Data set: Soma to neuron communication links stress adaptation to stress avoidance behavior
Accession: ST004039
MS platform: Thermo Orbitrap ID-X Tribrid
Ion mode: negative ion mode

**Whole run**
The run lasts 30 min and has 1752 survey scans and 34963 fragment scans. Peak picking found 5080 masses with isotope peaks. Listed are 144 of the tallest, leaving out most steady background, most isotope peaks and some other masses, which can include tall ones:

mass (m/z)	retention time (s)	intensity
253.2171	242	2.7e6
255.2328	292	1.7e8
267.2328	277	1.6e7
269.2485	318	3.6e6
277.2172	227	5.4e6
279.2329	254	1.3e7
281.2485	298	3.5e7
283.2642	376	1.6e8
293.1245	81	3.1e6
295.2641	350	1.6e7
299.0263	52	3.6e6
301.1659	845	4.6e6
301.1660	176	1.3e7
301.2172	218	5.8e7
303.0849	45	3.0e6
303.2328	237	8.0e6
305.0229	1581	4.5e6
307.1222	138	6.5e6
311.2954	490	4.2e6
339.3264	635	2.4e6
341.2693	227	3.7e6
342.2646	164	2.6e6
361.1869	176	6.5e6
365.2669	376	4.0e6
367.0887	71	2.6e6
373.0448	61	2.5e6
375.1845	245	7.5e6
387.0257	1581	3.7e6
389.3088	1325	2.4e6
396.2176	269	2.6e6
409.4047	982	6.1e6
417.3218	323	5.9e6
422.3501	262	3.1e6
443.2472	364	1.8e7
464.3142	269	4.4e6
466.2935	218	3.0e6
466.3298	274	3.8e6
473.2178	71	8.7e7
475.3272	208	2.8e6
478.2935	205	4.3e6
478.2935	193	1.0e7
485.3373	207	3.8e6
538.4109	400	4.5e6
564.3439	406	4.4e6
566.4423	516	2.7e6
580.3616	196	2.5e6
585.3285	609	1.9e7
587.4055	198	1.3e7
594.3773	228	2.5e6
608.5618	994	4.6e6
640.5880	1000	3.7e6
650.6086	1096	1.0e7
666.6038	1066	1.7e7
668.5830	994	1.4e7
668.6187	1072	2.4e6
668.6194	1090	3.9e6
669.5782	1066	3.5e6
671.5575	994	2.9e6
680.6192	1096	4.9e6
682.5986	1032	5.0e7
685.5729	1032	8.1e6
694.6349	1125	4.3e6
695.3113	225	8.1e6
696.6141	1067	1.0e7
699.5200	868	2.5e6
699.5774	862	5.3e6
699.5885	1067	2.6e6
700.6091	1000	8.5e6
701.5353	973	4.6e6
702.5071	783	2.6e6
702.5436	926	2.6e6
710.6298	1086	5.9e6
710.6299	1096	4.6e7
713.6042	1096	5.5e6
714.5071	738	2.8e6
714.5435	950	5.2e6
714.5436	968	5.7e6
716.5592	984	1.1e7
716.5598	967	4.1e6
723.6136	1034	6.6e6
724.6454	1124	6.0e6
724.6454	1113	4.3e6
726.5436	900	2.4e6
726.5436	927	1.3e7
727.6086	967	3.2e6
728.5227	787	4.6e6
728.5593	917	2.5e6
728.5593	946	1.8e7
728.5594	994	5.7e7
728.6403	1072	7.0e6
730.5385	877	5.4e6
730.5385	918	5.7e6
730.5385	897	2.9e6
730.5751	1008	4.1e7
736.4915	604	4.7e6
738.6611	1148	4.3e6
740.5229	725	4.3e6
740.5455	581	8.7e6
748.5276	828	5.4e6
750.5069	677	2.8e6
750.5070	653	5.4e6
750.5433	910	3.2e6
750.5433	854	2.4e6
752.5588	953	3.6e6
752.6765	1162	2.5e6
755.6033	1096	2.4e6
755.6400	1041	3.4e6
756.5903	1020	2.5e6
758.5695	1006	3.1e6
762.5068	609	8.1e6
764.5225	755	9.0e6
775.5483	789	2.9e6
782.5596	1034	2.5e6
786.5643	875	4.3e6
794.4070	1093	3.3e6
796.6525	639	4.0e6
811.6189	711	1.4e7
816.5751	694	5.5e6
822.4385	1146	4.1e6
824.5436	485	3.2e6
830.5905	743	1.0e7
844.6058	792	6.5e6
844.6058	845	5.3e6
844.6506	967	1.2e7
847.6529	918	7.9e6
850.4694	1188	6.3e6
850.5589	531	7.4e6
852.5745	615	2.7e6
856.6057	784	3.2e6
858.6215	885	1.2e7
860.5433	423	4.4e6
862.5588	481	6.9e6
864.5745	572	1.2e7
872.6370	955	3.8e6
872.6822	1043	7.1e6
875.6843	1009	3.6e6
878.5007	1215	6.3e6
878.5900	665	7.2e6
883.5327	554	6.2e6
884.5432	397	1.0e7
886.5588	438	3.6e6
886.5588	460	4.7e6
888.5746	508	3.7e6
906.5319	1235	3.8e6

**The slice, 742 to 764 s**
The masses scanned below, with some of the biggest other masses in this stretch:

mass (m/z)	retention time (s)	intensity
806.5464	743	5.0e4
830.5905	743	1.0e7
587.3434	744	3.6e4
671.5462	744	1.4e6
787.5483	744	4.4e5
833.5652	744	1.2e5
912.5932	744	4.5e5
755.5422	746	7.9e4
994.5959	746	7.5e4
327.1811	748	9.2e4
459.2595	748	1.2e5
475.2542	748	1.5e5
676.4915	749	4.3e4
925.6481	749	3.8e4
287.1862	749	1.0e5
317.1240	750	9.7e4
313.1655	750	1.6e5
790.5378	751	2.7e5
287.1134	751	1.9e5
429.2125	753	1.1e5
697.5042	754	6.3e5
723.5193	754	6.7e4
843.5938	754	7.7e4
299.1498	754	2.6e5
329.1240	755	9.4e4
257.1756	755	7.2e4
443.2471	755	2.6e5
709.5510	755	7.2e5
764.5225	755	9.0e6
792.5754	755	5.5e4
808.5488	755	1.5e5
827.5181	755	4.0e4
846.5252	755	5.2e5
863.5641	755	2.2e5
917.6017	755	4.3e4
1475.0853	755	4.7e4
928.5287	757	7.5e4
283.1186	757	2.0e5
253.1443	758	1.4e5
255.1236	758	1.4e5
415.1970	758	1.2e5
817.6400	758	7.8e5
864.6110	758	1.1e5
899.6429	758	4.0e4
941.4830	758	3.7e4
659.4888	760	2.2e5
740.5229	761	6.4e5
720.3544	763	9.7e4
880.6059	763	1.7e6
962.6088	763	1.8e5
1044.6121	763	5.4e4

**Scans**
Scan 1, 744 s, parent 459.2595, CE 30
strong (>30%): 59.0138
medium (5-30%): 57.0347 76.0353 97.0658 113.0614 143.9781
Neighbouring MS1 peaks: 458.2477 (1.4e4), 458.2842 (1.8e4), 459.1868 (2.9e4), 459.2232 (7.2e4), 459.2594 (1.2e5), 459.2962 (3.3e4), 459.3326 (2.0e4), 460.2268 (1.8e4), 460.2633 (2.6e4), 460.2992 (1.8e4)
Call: Ion formula probably C23H39O9-. (p = 0.58) The spectrum may be mixed.

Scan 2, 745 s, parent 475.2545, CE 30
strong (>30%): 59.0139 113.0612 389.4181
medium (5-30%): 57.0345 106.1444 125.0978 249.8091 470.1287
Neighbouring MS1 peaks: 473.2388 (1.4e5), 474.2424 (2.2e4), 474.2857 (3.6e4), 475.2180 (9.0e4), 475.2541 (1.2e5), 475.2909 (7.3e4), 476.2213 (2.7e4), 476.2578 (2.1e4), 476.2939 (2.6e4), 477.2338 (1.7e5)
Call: Ion formula probably C23H39O10-. This scan alone may not settle the call. (p = 0.81) The spectrum may be mixed.

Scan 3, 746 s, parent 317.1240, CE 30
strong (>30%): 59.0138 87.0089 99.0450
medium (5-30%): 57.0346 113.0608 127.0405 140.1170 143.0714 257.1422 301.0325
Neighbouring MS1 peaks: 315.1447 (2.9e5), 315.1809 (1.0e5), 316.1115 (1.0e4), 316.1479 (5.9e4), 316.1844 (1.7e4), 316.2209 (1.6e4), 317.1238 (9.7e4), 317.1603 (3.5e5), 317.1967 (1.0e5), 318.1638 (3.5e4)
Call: Assigned product ions: 99.0450 C5H7O2-, 87.0089 C3H3O3-, 59.0138 C2H3O2-. Ion formula probably C14H21O8-. (p = 0.57) The spectrum may be mixed.

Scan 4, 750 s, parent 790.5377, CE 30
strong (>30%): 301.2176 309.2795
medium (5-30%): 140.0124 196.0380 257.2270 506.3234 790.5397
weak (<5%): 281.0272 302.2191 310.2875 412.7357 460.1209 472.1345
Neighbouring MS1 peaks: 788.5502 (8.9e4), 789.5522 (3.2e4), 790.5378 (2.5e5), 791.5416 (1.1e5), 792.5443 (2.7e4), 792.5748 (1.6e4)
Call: Fragment formulas: 309.2795 C20H37O2-, 301.2176 C20H29O2-. phosphatidylethanolamine; PE 20:1_20:5; C45H78NO8P; [M-H]-.

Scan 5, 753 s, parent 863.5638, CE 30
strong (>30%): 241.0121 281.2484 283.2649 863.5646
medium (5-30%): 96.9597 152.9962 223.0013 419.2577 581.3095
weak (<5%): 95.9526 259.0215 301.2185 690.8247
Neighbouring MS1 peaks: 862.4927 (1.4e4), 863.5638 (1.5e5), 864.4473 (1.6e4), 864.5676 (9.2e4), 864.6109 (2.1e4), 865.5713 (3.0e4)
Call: Fragments: 283.2649 C18H35O2-, 281.2484 C18H33O2-, 241.0121 C6H10O8P-. [M-H]- of PI 18:0_18:1, C45H85O13P (rule-based lipid annotation).

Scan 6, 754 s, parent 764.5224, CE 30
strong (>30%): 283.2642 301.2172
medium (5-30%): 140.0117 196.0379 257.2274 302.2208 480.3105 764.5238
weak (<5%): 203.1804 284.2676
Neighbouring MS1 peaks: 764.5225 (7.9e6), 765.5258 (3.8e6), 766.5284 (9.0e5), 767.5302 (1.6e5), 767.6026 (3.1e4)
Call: Assigned product ions: 480.3105 C23H47NO7P-, 301.2172 C20H29O2-, 283.2642 C18H35O2-, 257.2274 C19H29-, 196.0379 C5H11NO5P-, 140.0117 C2H7NO4P-. [M-H]- of PE 18:0_20:5, C43H76NO8P (rule-based lipid annotation).

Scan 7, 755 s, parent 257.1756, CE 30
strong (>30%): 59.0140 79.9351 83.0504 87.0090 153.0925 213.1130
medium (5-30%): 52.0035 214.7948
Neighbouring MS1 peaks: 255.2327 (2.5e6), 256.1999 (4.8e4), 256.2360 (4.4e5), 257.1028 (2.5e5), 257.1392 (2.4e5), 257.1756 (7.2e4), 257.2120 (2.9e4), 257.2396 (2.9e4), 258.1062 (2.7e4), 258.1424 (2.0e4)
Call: Fragment formulas: 213.1130 C11H17O4-, 153.0925 C9H13O2-, 87.0090 C3H3O3-, 83.0504 C5H7O-. C14H25O4-; most likely C14H26O4 as [M-H]-. No structure assigned. (p = 0.85) The spectrum may be mixed.

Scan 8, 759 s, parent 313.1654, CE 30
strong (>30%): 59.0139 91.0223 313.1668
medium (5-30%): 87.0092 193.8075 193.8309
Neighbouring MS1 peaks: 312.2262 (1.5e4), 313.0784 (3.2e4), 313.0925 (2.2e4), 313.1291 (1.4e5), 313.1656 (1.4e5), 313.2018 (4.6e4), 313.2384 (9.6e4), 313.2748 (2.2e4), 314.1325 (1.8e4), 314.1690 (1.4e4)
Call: Composition C16H25O6-; not identified further. This scan alone may not settle the call. (p = 0.95) The spectrum may be mixed.

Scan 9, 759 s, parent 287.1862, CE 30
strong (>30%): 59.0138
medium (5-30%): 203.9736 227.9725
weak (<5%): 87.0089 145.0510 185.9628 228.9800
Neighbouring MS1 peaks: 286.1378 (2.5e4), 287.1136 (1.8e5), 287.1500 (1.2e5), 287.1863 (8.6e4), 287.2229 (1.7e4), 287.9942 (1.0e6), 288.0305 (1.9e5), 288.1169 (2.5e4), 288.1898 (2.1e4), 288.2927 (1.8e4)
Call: Ion formula probably C15H27O5-. Another ion of the same compound would help confirm this. (p = 0.87) The spectrum may be mixed.

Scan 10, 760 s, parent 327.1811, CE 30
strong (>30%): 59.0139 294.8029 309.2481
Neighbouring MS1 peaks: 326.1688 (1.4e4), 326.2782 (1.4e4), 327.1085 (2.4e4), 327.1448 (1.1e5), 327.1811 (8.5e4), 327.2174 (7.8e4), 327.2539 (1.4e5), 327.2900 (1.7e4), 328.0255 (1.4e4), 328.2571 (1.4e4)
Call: Ion formula probably C17H27O6-. (p = 0.69) The spectrum may be mixed.

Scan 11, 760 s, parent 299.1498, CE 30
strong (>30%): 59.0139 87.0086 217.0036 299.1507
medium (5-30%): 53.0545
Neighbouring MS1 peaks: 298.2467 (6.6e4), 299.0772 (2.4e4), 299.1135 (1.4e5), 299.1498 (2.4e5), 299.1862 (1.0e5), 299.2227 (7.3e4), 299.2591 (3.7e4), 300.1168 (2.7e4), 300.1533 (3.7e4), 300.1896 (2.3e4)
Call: Ion formula probably C15H23O6-. This scan alone may not settle the call. (p = 0.82) The spectrum may be mixed.

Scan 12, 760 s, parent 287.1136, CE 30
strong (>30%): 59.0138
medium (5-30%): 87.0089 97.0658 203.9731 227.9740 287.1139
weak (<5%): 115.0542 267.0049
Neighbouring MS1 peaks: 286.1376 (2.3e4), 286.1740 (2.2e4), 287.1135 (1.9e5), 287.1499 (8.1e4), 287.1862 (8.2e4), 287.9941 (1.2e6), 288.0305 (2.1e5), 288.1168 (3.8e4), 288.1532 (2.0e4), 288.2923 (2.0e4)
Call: Ion formula probably C13H19O7-. (p = 0.56)

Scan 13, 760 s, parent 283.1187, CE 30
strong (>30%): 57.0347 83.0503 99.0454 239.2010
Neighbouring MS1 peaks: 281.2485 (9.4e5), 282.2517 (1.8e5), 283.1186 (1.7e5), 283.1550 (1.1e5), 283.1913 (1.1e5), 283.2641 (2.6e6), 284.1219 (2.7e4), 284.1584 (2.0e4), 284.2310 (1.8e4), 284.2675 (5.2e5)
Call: Ion formula probably C14H19O6-. This scan alone may not settle the call. (p = 0.88) The spectrum may be mixed.

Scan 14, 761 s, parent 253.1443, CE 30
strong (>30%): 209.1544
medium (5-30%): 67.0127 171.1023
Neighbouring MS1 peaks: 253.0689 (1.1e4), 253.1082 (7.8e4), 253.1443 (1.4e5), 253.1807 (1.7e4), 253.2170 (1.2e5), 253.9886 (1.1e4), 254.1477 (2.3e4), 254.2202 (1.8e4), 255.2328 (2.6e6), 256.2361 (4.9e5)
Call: Precursor loses CO2 to 209.1544. Assigned ions: 209.1544 C13H21O2-, 171.1023 C9H15O3-. C14H21O4-; most likely C14H22O4 as [M-H]-. No structure assigned. (p = 0.87) The spectrum may be mixed.
Candidates for C14H22O4 [M-H]-, with the chance of each: C=C1C(=O)OC(CCCCCCCC)C1C(=O)O: 26%; 4-methyl-2-octyl-5-oxo-2H-furan-3-carboxylic acid, CCCCCCCCC1OC(=O)C(C)=C1C(=O)O: 4%; something else: 70%

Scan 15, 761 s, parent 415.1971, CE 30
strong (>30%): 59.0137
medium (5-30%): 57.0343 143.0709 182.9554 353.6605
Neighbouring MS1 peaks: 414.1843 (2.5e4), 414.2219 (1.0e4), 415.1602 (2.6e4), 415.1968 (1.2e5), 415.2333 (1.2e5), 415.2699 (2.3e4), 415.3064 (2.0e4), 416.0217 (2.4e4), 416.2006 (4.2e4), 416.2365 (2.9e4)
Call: Ion formula probably C20H31O9-. This scan alone may not settle the call. (p = 0.84) The spectrum may be mixed.

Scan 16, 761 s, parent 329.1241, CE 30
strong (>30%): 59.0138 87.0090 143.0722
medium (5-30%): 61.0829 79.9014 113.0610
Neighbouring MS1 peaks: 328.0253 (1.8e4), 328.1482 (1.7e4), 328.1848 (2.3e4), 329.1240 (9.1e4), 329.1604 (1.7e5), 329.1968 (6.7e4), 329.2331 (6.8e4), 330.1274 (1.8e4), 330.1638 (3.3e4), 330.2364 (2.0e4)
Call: Ion formula probably C15H21O8-. Another ion of the same compound would help confirm this. (p = 0.89) The spectrum may be mixed.

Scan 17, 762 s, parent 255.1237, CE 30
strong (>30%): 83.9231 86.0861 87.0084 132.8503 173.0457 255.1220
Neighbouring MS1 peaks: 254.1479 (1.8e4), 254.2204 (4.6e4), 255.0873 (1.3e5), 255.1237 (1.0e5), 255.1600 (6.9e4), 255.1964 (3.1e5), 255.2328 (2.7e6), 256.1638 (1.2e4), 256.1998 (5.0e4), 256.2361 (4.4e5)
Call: Composition C13H19O5-; not identified further. This scan alone may not settle the call. The spectrum may be mixed.

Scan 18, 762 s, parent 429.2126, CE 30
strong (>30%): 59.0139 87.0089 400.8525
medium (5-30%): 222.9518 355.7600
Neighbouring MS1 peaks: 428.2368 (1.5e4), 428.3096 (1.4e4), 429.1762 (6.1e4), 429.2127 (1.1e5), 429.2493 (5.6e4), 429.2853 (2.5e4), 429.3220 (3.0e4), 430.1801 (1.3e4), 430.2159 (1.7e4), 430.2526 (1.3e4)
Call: Ion formula probably C21H33O9-. This scan alone may not settle the call. (p = 0.83) The spectrum may be mixed.

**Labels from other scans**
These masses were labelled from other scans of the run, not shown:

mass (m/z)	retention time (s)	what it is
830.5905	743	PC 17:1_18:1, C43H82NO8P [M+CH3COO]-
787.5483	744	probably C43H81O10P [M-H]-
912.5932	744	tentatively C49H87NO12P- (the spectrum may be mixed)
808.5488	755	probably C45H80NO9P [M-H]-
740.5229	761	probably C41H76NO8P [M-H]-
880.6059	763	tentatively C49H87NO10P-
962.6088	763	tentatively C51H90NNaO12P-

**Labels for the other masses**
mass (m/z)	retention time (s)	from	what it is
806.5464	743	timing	probably [M+Cl]- of the molecule that gives 830.5905 (PC 17:1_18:1)
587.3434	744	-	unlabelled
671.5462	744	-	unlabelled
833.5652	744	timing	probably [M+NO3]- of the molecule that gives 830.5905 (PC 17:1_18:1)
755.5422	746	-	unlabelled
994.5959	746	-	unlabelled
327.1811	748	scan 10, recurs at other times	tentatively C17H27O6- (the spectrum may be mixed) (perhaps background, or a peak's tail)
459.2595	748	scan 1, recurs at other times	tentatively C23H39O9- (the spectrum may be mixed) (perhaps background, or a peak's tail)
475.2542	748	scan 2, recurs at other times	tentatively C23H39O10- (the spectrum may be mixed) (perhaps background, or a peak's tail)
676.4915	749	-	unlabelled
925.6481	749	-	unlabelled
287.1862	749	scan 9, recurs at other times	tentatively C15H27O5- (the spectrum may be mixed) (perhaps background, or a peak's tail)
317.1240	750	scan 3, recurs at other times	tentatively C14H21O8- (the spectrum may be mixed) (perhaps background, or a peak's tail)
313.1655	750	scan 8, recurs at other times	probably C16H25O6- (the spectrum may be mixed) (perhaps background, or a peak's tail)
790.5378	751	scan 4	PE 20:1_20:5, C45H78NO8P [M-H]-
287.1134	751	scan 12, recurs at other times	tentatively C13H19O7- (perhaps background, or a peak's tail)
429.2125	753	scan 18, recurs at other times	tentatively C21H33O9- (the spectrum may be mixed) (perhaps background, or a peak's tail)
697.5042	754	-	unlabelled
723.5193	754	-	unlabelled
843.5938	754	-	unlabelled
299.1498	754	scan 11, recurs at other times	tentatively C15H23O6- (the spectrum may be mixed) (perhaps background, or a peak's tail)
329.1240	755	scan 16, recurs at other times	tentatively C15H21O8- (the spectrum may be mixed) (perhaps background, or a peak's tail)
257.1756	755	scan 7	probably C14H26O4 [M-H]- (the spectrum may be mixed)
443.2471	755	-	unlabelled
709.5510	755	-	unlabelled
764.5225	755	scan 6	PE 18:0_20:5, C43H76NO8P [M-H]-
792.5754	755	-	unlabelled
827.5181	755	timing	probably [M+NO3]- of the molecule that gives 764.5225 (PE 18:0_20:5)
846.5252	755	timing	probably [M-H+CH3COONa]- of the molecule that gives 764.5225 (PE 18:0_20:5)
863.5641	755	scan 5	PI 18:0_18:1, C45H85O13P [M-H]-
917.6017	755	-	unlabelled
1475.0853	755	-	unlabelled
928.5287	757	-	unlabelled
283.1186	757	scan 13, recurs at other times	tentatively C14H19O6- (the spectrum may be mixed) (perhaps background, or a peak's tail)
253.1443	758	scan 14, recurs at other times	probably C14H22O4 [M-H]- (the spectrum may be mixed) (perhaps background, or a peak's tail)
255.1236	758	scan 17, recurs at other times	probably C13H19O5- (the spectrum may be mixed) (perhaps background, or a peak's tail)
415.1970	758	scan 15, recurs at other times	tentatively C20H31O9- (the spectrum may be mixed) (perhaps background, or a peak's tail)
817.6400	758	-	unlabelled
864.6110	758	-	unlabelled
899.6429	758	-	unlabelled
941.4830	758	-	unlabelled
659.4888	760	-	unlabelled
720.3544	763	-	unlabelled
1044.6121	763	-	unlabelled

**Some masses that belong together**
- At 743 s, 3 masses probably come from one molecule, PC 17:1_18:1 (C43H82NO8P): 830.5905 [M+CH3COO]-, 806.5464 [M+Cl]- and 833.5652 [M+NO3]-.
- At 755 s, 3 masses probably come from one molecule, PE 18:0_20:5 (C43H76NO8P): 764.5225 [M-H]-, 827.5181 [M+NO3]- and 846.5252 [M-H+CH3COONa]-.